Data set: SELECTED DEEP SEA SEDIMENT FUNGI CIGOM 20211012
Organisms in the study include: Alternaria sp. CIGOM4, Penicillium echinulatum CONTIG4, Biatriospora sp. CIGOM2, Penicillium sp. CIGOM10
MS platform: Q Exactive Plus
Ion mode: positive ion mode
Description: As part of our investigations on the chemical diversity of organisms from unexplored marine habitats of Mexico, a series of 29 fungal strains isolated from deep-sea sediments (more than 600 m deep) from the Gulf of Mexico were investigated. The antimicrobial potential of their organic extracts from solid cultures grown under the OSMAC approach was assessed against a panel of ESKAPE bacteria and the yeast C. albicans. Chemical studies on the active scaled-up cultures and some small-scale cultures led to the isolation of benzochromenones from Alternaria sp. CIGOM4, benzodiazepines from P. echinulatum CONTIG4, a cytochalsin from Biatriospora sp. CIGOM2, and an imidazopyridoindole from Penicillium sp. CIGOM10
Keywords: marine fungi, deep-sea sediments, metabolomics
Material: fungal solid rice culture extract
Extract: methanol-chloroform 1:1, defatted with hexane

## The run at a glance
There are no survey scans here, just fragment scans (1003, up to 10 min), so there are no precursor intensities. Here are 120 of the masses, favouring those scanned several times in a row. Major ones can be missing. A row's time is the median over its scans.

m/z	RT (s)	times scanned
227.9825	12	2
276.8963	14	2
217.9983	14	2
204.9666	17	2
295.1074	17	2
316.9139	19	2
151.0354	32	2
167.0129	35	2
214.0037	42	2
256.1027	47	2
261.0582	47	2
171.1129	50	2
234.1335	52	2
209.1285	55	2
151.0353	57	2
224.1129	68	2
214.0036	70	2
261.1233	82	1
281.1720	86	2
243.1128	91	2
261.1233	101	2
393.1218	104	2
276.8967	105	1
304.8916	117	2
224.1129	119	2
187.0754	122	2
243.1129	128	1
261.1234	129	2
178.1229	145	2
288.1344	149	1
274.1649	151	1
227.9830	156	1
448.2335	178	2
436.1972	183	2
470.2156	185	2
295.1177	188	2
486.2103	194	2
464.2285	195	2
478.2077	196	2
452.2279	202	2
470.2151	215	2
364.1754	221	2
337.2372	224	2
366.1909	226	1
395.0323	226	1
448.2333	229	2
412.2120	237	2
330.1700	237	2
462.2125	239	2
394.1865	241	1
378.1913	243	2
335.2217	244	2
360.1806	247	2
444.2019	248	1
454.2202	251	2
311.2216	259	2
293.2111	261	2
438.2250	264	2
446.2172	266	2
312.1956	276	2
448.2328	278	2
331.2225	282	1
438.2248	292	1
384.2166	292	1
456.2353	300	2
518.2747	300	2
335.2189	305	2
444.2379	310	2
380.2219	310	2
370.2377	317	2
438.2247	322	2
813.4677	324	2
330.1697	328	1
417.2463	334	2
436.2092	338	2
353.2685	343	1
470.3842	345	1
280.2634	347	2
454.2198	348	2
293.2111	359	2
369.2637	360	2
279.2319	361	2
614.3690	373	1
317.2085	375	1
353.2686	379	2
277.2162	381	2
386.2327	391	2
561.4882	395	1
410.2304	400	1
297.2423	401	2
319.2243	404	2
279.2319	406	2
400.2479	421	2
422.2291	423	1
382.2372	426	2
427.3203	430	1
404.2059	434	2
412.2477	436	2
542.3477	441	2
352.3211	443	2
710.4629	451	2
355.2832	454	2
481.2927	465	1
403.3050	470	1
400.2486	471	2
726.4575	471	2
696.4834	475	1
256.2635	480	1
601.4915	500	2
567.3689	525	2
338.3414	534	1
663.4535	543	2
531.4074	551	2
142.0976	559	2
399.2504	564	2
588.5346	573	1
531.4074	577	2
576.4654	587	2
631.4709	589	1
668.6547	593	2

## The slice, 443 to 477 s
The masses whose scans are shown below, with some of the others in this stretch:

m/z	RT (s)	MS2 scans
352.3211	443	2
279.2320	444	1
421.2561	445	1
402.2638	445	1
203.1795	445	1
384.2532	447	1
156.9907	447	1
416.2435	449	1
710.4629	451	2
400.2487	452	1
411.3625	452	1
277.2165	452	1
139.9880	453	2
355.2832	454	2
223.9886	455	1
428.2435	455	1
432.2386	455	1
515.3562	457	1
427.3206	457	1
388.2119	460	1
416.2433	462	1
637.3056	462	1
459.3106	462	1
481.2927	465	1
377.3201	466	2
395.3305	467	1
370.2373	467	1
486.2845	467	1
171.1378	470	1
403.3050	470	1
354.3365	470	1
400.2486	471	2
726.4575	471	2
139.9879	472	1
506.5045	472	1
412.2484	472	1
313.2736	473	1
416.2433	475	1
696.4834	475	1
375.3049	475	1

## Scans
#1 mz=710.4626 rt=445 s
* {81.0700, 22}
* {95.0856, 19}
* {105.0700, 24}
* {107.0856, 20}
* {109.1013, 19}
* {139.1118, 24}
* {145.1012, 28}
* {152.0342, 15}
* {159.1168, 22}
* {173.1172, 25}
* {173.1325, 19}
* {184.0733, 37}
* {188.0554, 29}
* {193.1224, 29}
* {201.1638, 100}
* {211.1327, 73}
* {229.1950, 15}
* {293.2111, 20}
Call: Candidate ion formulas, none certain: C42H64NO8+ 0.71. The first would be C42H63NO8 as [M+H]+. Assuming C42H64NO8+: fragments: 293.2111 C18H29O3+, 229.1950 C17H25+, 211.1327 C12H19O3+, 201.1638 C15H21+, 193.1224 C12H17O2+, 188.0554 C7H10NO5+, 173.1325 C13H17+, 173.1172 C9H17O3+, 152.0342 C7H6NO3+, 145.1012 C11H13+, 139.1118 C9H15O+, 109.1013 C8H13+, 107.0856 C8H11+, 105.0700 C8H9+, 95.0856 C7H11+, 81.0700 C6H9+.

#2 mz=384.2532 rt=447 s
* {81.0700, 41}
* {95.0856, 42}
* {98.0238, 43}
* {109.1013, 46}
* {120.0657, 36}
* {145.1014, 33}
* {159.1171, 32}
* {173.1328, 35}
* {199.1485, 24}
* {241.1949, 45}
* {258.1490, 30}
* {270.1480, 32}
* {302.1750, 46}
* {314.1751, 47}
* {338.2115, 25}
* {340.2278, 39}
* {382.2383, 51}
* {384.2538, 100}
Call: Ion C24H34NO3+, likely [M+H]+ of C24H33NO3; structure open. Confidence 0.84.
Assigned peaks: 81.0700: C6H9+; 95.0856: C7H11+; 98.0238: C4H4NO2+; 109.1013: C8H13+; 120.0657: C4H10NO3+; 145.1014: C11H13+; 173.1328: C13H17+; 199.1485: C15H19+ loss of C9H15NO3; 241.1949: C18H25+ loss of C6H9NO3; 258.1490: C16H20NO2+ loss of C8H14O; 270.1480: C17H20NO2+ loss of C7H14O; 302.1750: C18H24NO3+ loss of C6H10; 314.1751: C19H24NO3+ loss of C5H10; 338.2115: C22H28NO2+ loss of C2H6O; 340.2278: C22H30NO2+ loss of C2H4O; 384.2538: C24H34NO3+ precursor

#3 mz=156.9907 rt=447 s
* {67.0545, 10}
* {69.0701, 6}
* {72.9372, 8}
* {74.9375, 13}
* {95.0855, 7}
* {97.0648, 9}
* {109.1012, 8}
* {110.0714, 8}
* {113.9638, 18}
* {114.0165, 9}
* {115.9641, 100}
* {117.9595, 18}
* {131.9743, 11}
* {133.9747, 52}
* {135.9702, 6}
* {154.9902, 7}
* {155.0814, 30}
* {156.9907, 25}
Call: No annotation.

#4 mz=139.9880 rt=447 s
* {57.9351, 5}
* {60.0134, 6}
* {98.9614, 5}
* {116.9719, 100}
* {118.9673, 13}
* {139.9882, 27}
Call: Reads as inorganic or metal-containing ion. Confidence 0.80.

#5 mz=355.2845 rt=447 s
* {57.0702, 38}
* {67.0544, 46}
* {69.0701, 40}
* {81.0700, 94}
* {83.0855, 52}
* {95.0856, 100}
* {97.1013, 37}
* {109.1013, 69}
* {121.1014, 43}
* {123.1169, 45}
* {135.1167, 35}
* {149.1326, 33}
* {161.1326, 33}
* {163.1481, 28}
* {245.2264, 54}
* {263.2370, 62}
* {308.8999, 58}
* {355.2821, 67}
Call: Low-mass fragments fit 163.1481 C12H19+, 149.1326 C11H17+, 135.1167 C10H15+, 123.1169 C9H15+, 121.1014 C9H13+, 109.1013 C8H13+, 97.1013 C7H13+, 95.0856 C7H11+, 83.0855 C6H11+, 81.0700 C6H9+, 69.0701 C5H9+, 67.0544 C5H7+, 57.0702 C4H9+.

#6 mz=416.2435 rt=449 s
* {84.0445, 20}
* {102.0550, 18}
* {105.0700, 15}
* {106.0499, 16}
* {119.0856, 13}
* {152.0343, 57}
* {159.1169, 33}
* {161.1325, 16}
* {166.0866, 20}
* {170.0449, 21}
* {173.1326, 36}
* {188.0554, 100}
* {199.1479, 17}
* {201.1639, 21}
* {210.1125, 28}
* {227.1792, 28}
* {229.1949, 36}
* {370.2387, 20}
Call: Ion C24H34NO5+, likely [M+H]+ of C24H33NO5; structure open. Confidence 0.96.
Assigned peaks: 84.0445: C4H6NO+; 102.0550: C4H8NO2+; 105.0700: C8H9+; 106.0499: C3H8NO3+; 119.0856: C9H11+; 152.0343: C7H6NO3+; 166.0866: C9H12NO2+; 170.0449: C7H8NO4+; 173.1326: C13H17+; 188.0554: C7H10NO5+; 199.1479: C15H19+; 201.1639: C15H21+; 210.1125: C11H16NO3+; 227.1792: C17H23+ loss of C7H11NO5; 229.1949: C17H25+ loss of C7H9NO5; 370.2387: C23H32NO3+ loss of CH2O2

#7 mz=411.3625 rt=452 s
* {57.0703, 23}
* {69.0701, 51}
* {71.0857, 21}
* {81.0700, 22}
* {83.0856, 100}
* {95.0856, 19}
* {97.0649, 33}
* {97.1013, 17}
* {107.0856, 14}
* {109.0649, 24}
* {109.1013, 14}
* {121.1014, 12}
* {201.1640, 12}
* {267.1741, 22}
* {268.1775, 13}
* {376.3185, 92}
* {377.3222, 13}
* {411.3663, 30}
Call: Tentative composition C29H47O+. Confidence 0.57.
Possible structures for C29H46O [M+H]+ (probability): 4alpha-methyl-5alpha-ergosta-8,14,24(28)-trien-3beta-ol, C=C(CCC(C)C1CC=C2C3=C(CCC21C)C1(C)CCC(O)C(C)C1CC3)C(C)C (14%); CC(=CCC(C)C1CC1C)C1CCC2C3CC=C4CC(O)CCC4(C)C3CCC12C (10%); CCCC(C)=CCCC(C)C1CC=C2C3=C(CCC21C)C1(C)CCC(O)CC1CC3 (10%); none of these (66%)
Assigned peaks: 57.0703: C4H9+; 69.0701: C5H9+; 71.0857: C5H11+; 81.0700: C6H9+; 83.0856: C6H11+; 95.0856: C7H11+; 97.0649: C6H9O+; 97.1013: C7H13+; 107.0856: C8H11+; 109.0649: C7H9O+; 109.1013: C8H13+; 121.1014: C9H13+; 201.1640: C15H21+; 411.3663: C29H47O+ precursor

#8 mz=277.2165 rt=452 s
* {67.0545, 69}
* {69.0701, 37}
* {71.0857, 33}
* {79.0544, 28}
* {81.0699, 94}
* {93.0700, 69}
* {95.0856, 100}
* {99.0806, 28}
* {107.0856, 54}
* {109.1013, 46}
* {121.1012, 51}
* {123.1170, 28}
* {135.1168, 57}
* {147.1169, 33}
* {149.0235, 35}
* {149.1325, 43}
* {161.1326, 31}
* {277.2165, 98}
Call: Composition C18H29O2+; not identified further. Confidence 1.00. Class: Fatty Acyls.
Assigned peaks: 67.0545: C5H7+; 69.0701: C5H9+; 71.0857: C5H11+; 79.0544: C6H7+ loss of C12H22O2; 81.0699: C6H9+ loss of C12H20O2; 93.0700: C7H9+ loss of C11H20O2; 95.0856: C7H11+ loss of C11H18O2; 99.0806: C6H11O+ loss of C12H18O; 107.0856: C8H11+ loss of C10H18O2; 109.1013: C8H13+ loss of C10H16O2; 121.1012: C9H13+ loss of C9H16O2; 123.1170: C9H15+ loss of C9H14O2; 135.1168: C10H15+ loss of C8H14O2; 147.1169: C11H15+ loss of C7H14O2; 149.1325: C11H17+ loss of C7H12O2; 277.2165: C18H29O2+ precursor

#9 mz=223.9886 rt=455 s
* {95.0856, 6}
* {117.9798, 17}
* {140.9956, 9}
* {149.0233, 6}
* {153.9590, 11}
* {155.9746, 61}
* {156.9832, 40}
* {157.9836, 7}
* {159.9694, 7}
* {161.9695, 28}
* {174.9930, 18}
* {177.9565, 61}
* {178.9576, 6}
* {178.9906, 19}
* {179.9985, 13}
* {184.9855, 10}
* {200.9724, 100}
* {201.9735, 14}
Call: Reads as inorganic or metal-containing ion. Confidence 0.80.

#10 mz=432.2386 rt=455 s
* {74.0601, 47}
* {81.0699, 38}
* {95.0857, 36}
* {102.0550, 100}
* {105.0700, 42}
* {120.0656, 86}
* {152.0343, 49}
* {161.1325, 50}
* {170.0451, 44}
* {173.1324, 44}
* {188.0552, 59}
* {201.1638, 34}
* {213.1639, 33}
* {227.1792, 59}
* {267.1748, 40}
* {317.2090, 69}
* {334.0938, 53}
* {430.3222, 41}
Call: Tentative composition C24H34NO6+. Confidence 0.61.
Assigned peaks: 74.0601: C3H8NO+; 81.0699: C6H9+; 95.0857: C7H11+; 102.0550: C4H8NO2+; 105.0700: C8H9+; 120.0656: C4H10NO3+; 152.0343: C7H6NO3+; 170.0451: C7H8NO4+; 173.1324: C13H17+; 188.0552: C7H10NO5+; 201.1638: C15H21+; 213.1639: C16H21+; 227.1792: C17H23+; 267.1748: C19H23O+ loss of C5H11NO5

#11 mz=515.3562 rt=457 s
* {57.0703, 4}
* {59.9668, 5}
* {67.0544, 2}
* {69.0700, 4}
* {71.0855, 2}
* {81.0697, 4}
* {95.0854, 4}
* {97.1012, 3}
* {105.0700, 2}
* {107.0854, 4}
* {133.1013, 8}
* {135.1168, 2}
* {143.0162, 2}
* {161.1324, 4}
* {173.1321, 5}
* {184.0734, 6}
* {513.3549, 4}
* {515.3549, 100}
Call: Low-mass fragments fit 173.1321 C13H17+, 135.1168 C10H15+, 133.1013 C10H13+, 107.0854 C8H11+, 105.0700 C8H9+, 97.1012 C7H13+, 95.0854 C7H11+, 81.0697 C6H9+, 71.0855 C5H11+, 69.0700 C5H9+, 67.0544 C5H7+, 57.0703 C4H9+.

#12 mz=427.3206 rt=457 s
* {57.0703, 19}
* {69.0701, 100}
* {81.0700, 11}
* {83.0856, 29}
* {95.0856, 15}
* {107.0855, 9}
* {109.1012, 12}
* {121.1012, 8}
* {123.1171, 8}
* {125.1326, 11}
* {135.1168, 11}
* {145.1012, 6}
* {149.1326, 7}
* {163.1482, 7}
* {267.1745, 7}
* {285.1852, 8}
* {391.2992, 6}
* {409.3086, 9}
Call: Level 3: related to the [M+H]+ ion of Ergosterol peroxide, CC(C)C(C)C=CC(C)C1CCC2C1(C)CCC1C23C=CC2(CC(O)CCC12C)OO3, with -H2 (-2.0157 Da). (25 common, 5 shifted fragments) Likely C28H42O3, observed as [M+H]+. The link is tentative.
Assigned peaks: 57.0703: C4H9+; 69.0701: C5H9+; 81.0700: C6H9+; 83.0856: C6H11+; 95.0856: C7H11+; 107.0855: C8H11+; 109.1012: C8H13+; 121.1012: C9H13+; 123.1171: C9H15+; 135.1168: C10H15+; 145.1012: C11H13+; 149.1326: C11H17+; 163.1482: C12H19+; 267.1745: C19H23O+ loss of C9H20O2; 391.2992: C28H39O+ loss of 2 H2O

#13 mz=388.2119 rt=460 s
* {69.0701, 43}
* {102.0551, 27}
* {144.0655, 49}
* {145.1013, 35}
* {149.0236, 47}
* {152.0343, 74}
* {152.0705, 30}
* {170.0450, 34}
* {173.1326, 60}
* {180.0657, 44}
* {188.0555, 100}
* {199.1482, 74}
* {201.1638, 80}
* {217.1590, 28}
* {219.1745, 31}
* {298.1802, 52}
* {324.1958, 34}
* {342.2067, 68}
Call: Composition C22H30NO5+; not identified further. Confidence 1.00.
Assigned peaks: 69.0701: C5H9+; 102.0551: C4H8NO2+; 144.0655: C6H10NO3+; 145.1013: C11H13+; 149.0236: C8H5O3+; 152.0343: C7H6NO3+; 152.0705: C8H10NO2+; 170.0450: C7H8NO4+; 173.1326: C13H17+; 180.0657: C9H10NO3+; 188.0555: C7H10NO5+; 199.1482: C15H19+ loss of C7H11NO5; 201.1638: C15H21+ loss of C7H9NO5; 217.1590: C15H21O+ loss of C7H9NO4; 219.1745: C15H23O+ loss of C7H7NO4; 298.1802: C19H24NO2+ loss of C3H6O3; 324.1958: C21H26NO2+ loss of CH2O2 + H2O; 342.2067: C21H28NO3+ loss of CH2O2

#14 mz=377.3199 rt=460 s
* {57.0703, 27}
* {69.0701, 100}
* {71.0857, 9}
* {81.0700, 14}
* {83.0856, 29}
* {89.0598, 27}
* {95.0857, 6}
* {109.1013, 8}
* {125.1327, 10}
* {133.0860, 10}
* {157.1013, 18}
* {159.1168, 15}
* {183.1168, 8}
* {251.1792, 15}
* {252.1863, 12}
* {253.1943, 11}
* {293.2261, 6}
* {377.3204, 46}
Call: Composition C28H41+; not identified further. Confidence 1.00. Class: Steroids and steroid derivatives.
Assigned peaks: 57.0703: C4H9+; 69.0701: C5H9+; 71.0857: C5H11+; 81.0700: C6H9+; 83.0856: C6H11+; 95.0857: C7H11+; 109.1013: C8H13+; 125.1327: C9H17+; 157.1013: C12H13+; 183.1168: C14H15+ loss of C14H26; 251.1792: C19H23+ loss of C9H18; 253.1943: C19H25+ loss of C9H16; 293.2261: C22H29+ loss of C6H12; 377.3204: C28H41+ precursor

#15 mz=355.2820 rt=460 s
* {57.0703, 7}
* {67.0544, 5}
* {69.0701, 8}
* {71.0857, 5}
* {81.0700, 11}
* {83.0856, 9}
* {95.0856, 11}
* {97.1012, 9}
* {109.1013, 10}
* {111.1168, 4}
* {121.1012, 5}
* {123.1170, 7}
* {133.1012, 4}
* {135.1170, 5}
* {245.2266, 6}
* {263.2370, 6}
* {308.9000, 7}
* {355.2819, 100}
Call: Low-mass fragments fit 135.1170 C10H15+, 133.1012 C10H13+, 123.1170 C9H15+, 121.1012 C9H13+, 111.1168 C8H15+, 109.1013 C8H13+, 97.1012 C7H13+, 95.0856 C7H11+, 83.0856 C6H11+, 81.0700 C6H9+, 71.0857 C5H11+, 69.0701 C5H9+, 67.0544 C5H7+, 57.0703 C4H9+.

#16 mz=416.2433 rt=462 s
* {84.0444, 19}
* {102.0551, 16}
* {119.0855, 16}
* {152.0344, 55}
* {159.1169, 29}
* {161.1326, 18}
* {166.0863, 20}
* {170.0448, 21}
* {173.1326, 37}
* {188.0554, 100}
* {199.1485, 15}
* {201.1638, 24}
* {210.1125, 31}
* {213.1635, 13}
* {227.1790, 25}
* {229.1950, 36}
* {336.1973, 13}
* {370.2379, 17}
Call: Ion C24H34NO5+, likely [M+H]+ of C24H33NO5; structure open. Confidence 0.98.
Assigned peaks: 84.0444: C4H6NO+; 102.0551: C4H8NO2+; 119.0855: C9H11+; 152.0344: C7H6NO3+; 166.0863: C9H12NO2+; 170.0448: C7H8NO4+; 173.1326: C13H17+; 188.0554: C7H10NO5+; 199.1485: C15H19+; 201.1638: C15H21+; 210.1125: C11H16NO3+; 213.1635: C16H21+; 227.1790: C17H23+ loss of C7H11NO5; 229.1950: C17H25+ loss of C7H9NO5; 370.2379: C23H32NO3+ loss of CH2O2

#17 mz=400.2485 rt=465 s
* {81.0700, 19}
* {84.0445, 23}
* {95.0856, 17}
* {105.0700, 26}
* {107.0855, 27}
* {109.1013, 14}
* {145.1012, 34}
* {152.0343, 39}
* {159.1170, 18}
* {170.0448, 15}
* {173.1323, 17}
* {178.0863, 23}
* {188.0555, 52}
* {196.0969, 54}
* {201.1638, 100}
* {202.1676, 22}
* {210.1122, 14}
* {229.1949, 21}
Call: Likely Altersetin, CC=CC=CC1C=CC2CC(C)CCC2C1(C)C(O)=C1C(=O)NC(C(C)O)C1=O (C24H33NO4, [M+H]+). Confidence 0.79. Class: Pyrrolines.
Possible structures for C24H33NO4 [M+H]+ (probability): Altersetin, CC=CC=CC1C=CC2CC(C)CCC2C1(C)C(O)=C1C(=O)NC(C(C)O)C1=O (79%); CC=CC=CC1C=CC2CC(C)CCC2C1(C)C(O)=C1C(=O)C(CO)N(C)C1=O (10%); none of these (11%)
Assigned peaks: 81.0700: C6H9+; 84.0445: C4H6NO+; 95.0856: C7H11+; 105.0700: C8H9+; 107.0855: C8H11+; 109.1013: C8H13+; 145.1012: C11H13+; 152.0343: C7H6NO3+; 170.0448: C7H8NO4+ (*C(O)=C1C(=O)NC(C(C)O)C1=O); 173.1323: C13H17+; 178.0863: C10H12NO2+; 196.0969: C10H14NO3+; 201.1638: C15H21+ loss of C9H13NO4; 210.1122: C11H16NO3+ loss of C13H18O; 229.1949: C17H25+ (*C1(C)C(C=CC=CC)C=CC2CC(C)CCC21)

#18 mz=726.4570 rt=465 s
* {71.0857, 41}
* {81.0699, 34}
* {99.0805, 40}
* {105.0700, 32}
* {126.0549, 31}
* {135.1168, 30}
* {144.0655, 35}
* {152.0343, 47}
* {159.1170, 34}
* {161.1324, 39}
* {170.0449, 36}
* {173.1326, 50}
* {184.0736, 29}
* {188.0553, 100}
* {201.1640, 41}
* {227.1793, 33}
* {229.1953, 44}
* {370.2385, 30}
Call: Candidate ion formulas, none certain: C42H64NO9+ 0.63. The first would be C42H63NO9 as [M+H]+. Assuming C42H64NO9+: peaks explained: 370.2385 C23H32NO3+, 229.1953 C17H25+, 227.1793 C17H23+, 201.1640 C15H21+, 188.0553 C7H10NO5+, 173.1326 C13H17+, 170.0449 C7H8NO4+, 152.0343 C7H6NO3+, 144.0655 C6H10NO3+, 135.1168 C10H15+, 126.0549 C6H8NO2+, 105.0700 C8H9+, 99.0805 C6H11O+, 81.0699 C6H9+, 71.0857 C5H11+.

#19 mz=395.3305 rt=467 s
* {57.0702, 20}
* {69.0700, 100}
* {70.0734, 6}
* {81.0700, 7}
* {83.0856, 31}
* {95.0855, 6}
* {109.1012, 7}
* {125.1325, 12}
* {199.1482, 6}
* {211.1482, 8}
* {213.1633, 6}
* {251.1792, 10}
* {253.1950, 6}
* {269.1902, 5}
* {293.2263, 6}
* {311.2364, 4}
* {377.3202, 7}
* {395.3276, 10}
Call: Composition C28H43O+; not identified further. Confidence 1.00. Class: Steroids and steroid derivatives.
Assigned peaks: 57.0702: C4H9+; 69.0700: C5H9+; 81.0700: C6H9+; 83.0856: C6H11+; 95.0855: C7H11+; 109.1012: C8H13+; 125.1325: C9H17+; 199.1482: C15H19+ loss of C13H24O; 211.1482: C16H19+ loss of C12H24O; 213.1633: C16H21+ loss of C12H22O; 251.1792: C19H23+ loss of C9H20O; 253.1950: C19H25+ loss of C9H18O; 269.1902: C19H25O+ loss of C9H18; 293.2263: C22H29+ loss of C6H14O; 311.2364: C22H31O+ loss of C6H12; 377.3202: C28H41+ loss of H2O; 395.3276: C28H43O+ precursor

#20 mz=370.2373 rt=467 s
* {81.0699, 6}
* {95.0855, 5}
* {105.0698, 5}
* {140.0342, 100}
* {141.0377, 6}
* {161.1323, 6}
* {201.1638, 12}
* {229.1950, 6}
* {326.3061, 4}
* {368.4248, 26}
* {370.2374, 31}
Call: Composition C23H32NO3+; not identified further. Confidence 0.98.
Assigned peaks: 81.0699: C6H9+; 95.0855: C7H11+; 105.0698: C8H9+; 140.0342: C6H6NO3+; 201.1638: C15H21+ loss of C8H11NO3; 229.1950: C17H25+ loss of C6H7NO3; 370.2374: C23H32NO3+ precursor

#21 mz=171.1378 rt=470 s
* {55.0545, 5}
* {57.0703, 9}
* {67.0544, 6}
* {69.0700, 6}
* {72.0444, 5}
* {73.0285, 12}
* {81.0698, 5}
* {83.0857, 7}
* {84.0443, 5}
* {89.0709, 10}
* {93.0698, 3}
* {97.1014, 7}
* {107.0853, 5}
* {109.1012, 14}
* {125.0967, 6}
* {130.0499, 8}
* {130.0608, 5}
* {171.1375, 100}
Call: Neutral losses: C2H6O to 125.0967. Low-mass fragments fit 125.0967 C8H13O+, 109.1012 C8H13+, 97.1014 C7H13+, 83.0857 C6H11+, 81.0698 C6H9+, 73.0285 C3H5O2+, 69.0700 C5H9+, 67.0544 C5H7+, 57.0703 C4H9+, 55.0545 C4H7+.

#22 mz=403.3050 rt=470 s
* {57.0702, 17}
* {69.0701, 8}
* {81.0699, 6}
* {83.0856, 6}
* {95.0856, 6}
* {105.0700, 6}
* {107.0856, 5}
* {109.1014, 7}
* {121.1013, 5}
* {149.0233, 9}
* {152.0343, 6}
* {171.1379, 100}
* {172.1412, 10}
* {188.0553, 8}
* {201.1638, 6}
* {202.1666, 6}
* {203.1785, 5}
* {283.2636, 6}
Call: [M+H]+ of C22H42O6; probably Triethylene glycol bis(2-ethylhexanoate), CCCCC(CC)C(=O)OCCOCCOCCOC(=O)C(CC)CCCC or a near isomer. Confidence 0.76.
Possible structures for C22H42O6 [M+H]+ (probability): Triethylene glycol bis(2-ethylhexanoate), CCCCC(CC)C(=O)OCCOCCOCCOC(=O)C(CC)CCCC (22%); 2-[2-(2-octanoyloxyethoxy)ethoxy]ethyl octanoate, CCCCCCCC(=O)OCCOCCOCCOC(=O)CCCCCCC (5%); Span 40, CCCCCCCCCCCCCCCC(=O)OCC(O)C1OCC(O)C1O (4%); none of these (69%)
Assigned peaks: 57.0702: C4H9+; 69.0701: C5H9+; 81.0699: C6H9+; 83.0856: C6H11+; 95.0856: C7H11+; 105.0700: C8H9+; 107.0856: C8H11+; 109.1014: C8H13+; 121.1013: C9H13+; 171.1379: C10H19O2+; 201.1638: C15H21+; 283.2636: C18H35O2+ loss of C4H8O4

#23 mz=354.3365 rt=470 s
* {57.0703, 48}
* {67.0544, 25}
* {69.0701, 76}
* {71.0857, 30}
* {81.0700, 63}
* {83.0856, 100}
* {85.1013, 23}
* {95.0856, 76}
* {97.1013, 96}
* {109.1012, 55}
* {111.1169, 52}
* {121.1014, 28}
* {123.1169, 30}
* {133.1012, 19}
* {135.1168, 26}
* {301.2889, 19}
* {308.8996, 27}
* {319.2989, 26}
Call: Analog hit: FA 22:1 amide | [M+H]+ | delta +15.9949 | +O. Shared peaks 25, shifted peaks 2. Ion C22H44NO2+, neutral C22H43NO2. The link is tentative.
Assigned peaks: 57.0703: C4H9+; 67.0544: C5H7+; 69.0701: C5H9+; 71.0857: C5H11+; 81.0700: C6H9+; 83.0856: C6H11+; 85.1013: C6H13+; 95.0856: C7H11+; 97.1013: C7H13+; 109.1012: C8H13+; 111.1169: C8H15+; 121.1014: C9H13+; 123.1169: C9H15+; 135.1168: C10H15+; 319.2989: C22H39O+ loss of H2O + NH3

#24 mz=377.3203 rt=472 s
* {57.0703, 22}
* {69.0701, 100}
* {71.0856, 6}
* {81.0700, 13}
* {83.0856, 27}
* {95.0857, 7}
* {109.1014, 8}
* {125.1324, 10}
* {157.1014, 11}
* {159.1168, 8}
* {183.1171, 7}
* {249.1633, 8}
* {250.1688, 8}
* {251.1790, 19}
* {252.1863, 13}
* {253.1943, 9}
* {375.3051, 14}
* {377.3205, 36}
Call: Composition C28H41+; not identified further. Confidence 1.00. Class: Steroids and steroid derivatives.
Assigned peaks: 57.0703: C4H9+; 69.0701: C5H9+; 71.0856: C5H11+; 81.0700: C6H9+; 83.0856: C6H11+; 95.0857: C7H11+; 109.1014: C8H13+; 125.1324: C9H17+; 157.1014: C12H13+; 183.1171: C14H15+ loss of C14H26; 249.1633: C19H21+ loss of C9H20; 251.1790: C19H23+ loss of C9H18; 253.1943: C19H25+ loss of C9H16; 377.3205: C28H41+ precursor

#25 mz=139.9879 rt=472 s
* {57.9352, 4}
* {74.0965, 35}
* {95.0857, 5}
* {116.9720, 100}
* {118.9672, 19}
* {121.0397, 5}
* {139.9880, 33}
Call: Reads as inorganic or metal-containing ion. Confidence 0.80.

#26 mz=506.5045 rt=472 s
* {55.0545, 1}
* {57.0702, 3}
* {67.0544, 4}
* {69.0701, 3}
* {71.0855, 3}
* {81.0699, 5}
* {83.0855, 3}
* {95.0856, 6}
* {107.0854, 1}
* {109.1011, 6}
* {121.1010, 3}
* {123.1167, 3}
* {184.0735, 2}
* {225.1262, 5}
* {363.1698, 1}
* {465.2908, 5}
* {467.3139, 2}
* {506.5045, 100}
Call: Low-mass fragments fit 123.1167 C9H15+, 121.1010 C9H13+, 109.1011 C8H13+, 107.0854 C8H11+, 95.0856 C7H11+, 83.0855 C6H11+, 81.0699 C6H9+, 71.0855 C5H11+, 69.0701 C5H9+, 67.0544 C5H7+, 57.0702 C4H9+, 55.0545 C4H7+. Candidate ion formulas, none certain: C32H64N3O+ 0.18.

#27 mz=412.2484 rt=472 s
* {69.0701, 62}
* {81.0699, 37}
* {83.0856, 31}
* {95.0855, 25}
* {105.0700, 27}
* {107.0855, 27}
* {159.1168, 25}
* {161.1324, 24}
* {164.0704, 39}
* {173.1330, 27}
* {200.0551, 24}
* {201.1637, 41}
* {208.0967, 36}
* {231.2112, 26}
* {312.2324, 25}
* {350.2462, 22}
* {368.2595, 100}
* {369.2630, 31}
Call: Ion C25H34NO4+, likely [M+H]+ of C25H33NO4; structure open. Confidence 0.79.
Assigned peaks: 69.0701: C5H9+; 81.0699: C6H9+; 83.0856: C6H11+; 95.0855: C7H11+; 105.0700: C8H9+; 107.0855: C8H11+; 164.0704: C9H10NO2+; 173.1330: C13H17+; 201.1637: C15H21+; 208.0967: C11H14NO3+; 231.2112: C17H27+ loss of C8H7NO4; 312.2324: C21H30NO+ loss of C4H4O3; 368.2595: C24H34NO2+ loss of CO2

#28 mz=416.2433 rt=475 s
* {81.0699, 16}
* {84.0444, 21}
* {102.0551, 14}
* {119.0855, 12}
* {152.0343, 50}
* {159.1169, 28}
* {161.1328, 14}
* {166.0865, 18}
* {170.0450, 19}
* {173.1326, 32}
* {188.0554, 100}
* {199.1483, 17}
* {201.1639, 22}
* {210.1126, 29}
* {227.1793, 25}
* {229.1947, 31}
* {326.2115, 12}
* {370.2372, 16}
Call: Ion C24H34NO5+, likely [M+H]+ of C24H33NO5; structure open. Confidence 0.97.
Assigned peaks: 81.0699: C6H9+; 84.0444: C4H6NO+; 102.0551: C4H8NO2+; 119.0855: C9H11+; 152.0343: C7H6NO3+; 166.0865: C9H12NO2+; 170.0450: C7H8NO4+; 173.1326: C13H17+; 188.0554: C7H10NO5+; 199.1483: C15H19+; 201.1639: C15H21+; 210.1126: C11H16NO3+; 227.1793: C17H23+ loss of C7H11NO5; 229.1947: C17H25+ loss of C7H9NO5; 326.2115: C21H28NO2+ loss of C3H6O3; 370.2372: C23H32NO3+ loss of CH2O2

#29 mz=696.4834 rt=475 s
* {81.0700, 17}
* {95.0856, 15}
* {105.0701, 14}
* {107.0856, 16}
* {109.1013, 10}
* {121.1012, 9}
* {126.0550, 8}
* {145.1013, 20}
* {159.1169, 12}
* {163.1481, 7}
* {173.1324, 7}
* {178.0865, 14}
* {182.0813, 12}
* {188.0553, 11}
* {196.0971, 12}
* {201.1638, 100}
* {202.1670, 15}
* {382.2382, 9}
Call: Candidate ion formulas, none certain: C42H66NO7+ 0.74. Assuming C42H66NO7+: assigned ions: 382.2382 C24H32NO3+, 201.1638 C15H21+, 196.0971 C10H14NO3+, 188.0553 C7H10NO5+, 182.0813 C9H12NO3+, 178.0865 C10H12NO2+, 173.1324 C13H17+, 163.1481 C12H19+, 145.1013 C11H13+, 126.0550 C6H8NO2+, 121.1012 C9H13+, 109.1013 C8H13+, 107.0856 C8H11+, 105.0701 C8H9+, 95.0856 C7H11+, 81.0700 C6H9+.

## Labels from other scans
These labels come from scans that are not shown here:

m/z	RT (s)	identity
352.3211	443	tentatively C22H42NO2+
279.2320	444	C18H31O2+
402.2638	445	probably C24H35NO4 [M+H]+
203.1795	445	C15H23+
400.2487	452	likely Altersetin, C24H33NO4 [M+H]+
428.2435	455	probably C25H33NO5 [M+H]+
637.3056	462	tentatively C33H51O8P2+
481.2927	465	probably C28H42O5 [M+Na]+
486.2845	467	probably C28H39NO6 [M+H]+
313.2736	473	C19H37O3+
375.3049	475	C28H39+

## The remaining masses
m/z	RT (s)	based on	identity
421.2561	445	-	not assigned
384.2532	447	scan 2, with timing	probably [M+H-H2O]+ of the molecule that gives 402.2638 (C24H35NO4)
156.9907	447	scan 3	not assigned
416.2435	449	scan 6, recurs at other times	probably C24H33NO5 [M+H]+ (perhaps background, or a peak's tail)
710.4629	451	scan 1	not assigned
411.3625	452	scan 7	tentatively C29H47O+
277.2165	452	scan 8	C18H29O2+
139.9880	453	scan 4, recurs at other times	probably an inorganic or metal-containing ion (perhaps background, or a peak's tail)
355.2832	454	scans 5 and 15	not assigned
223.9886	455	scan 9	probably an inorganic or metal-containing ion
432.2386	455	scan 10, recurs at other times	tentatively C24H34NO6+ (perhaps background, or a peak's tail)
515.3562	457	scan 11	not assigned
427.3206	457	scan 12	probably C28H42O3 [M+H]+
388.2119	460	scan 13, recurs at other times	C22H30NO5+ (perhaps background, or a peak's tail)
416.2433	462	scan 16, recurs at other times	probably C24H33NO5 [M+H]+ (perhaps background, or a peak's tail)
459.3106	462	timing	probably [M+H]+ of the molecule that gives 481.2927 (C28H42O5)
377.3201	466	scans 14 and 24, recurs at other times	C28H41+ (perhaps background, or a peak's tail)
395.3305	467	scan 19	C28H43O+
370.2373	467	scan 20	C23H32NO3+
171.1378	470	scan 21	not assigned
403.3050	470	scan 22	likely Triethylene glycol bis(2-ethylhexanoate) or an isomer, C22H42O6 [M+H]+, usually a lab contaminant
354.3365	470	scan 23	probably C22H43NO2 [M+H]+
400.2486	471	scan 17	likely Altersetin, C24H33NO4 [M+H]+
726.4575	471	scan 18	not assigned
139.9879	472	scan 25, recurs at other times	probably an inorganic or metal-containing ion (perhaps background, or a peak's tail)
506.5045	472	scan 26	not assigned
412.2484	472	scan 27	probably C25H33NO4 [M+H]+
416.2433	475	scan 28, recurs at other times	probably C24H33NO5 [M+H]+ (perhaps background, or a peak's tail)
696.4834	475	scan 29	not assigned

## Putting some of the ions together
- At 445 s, 2 masses probably come from one molecule, C24H35NO4: 402.2638 [M+H]+ and 384.2532 [M+H-H2O]+.
- At 465 s, 2 masses probably come from one molecule, C28H42O5: 481.2927 [M+Na]+ and 459.3106 [M+H]+.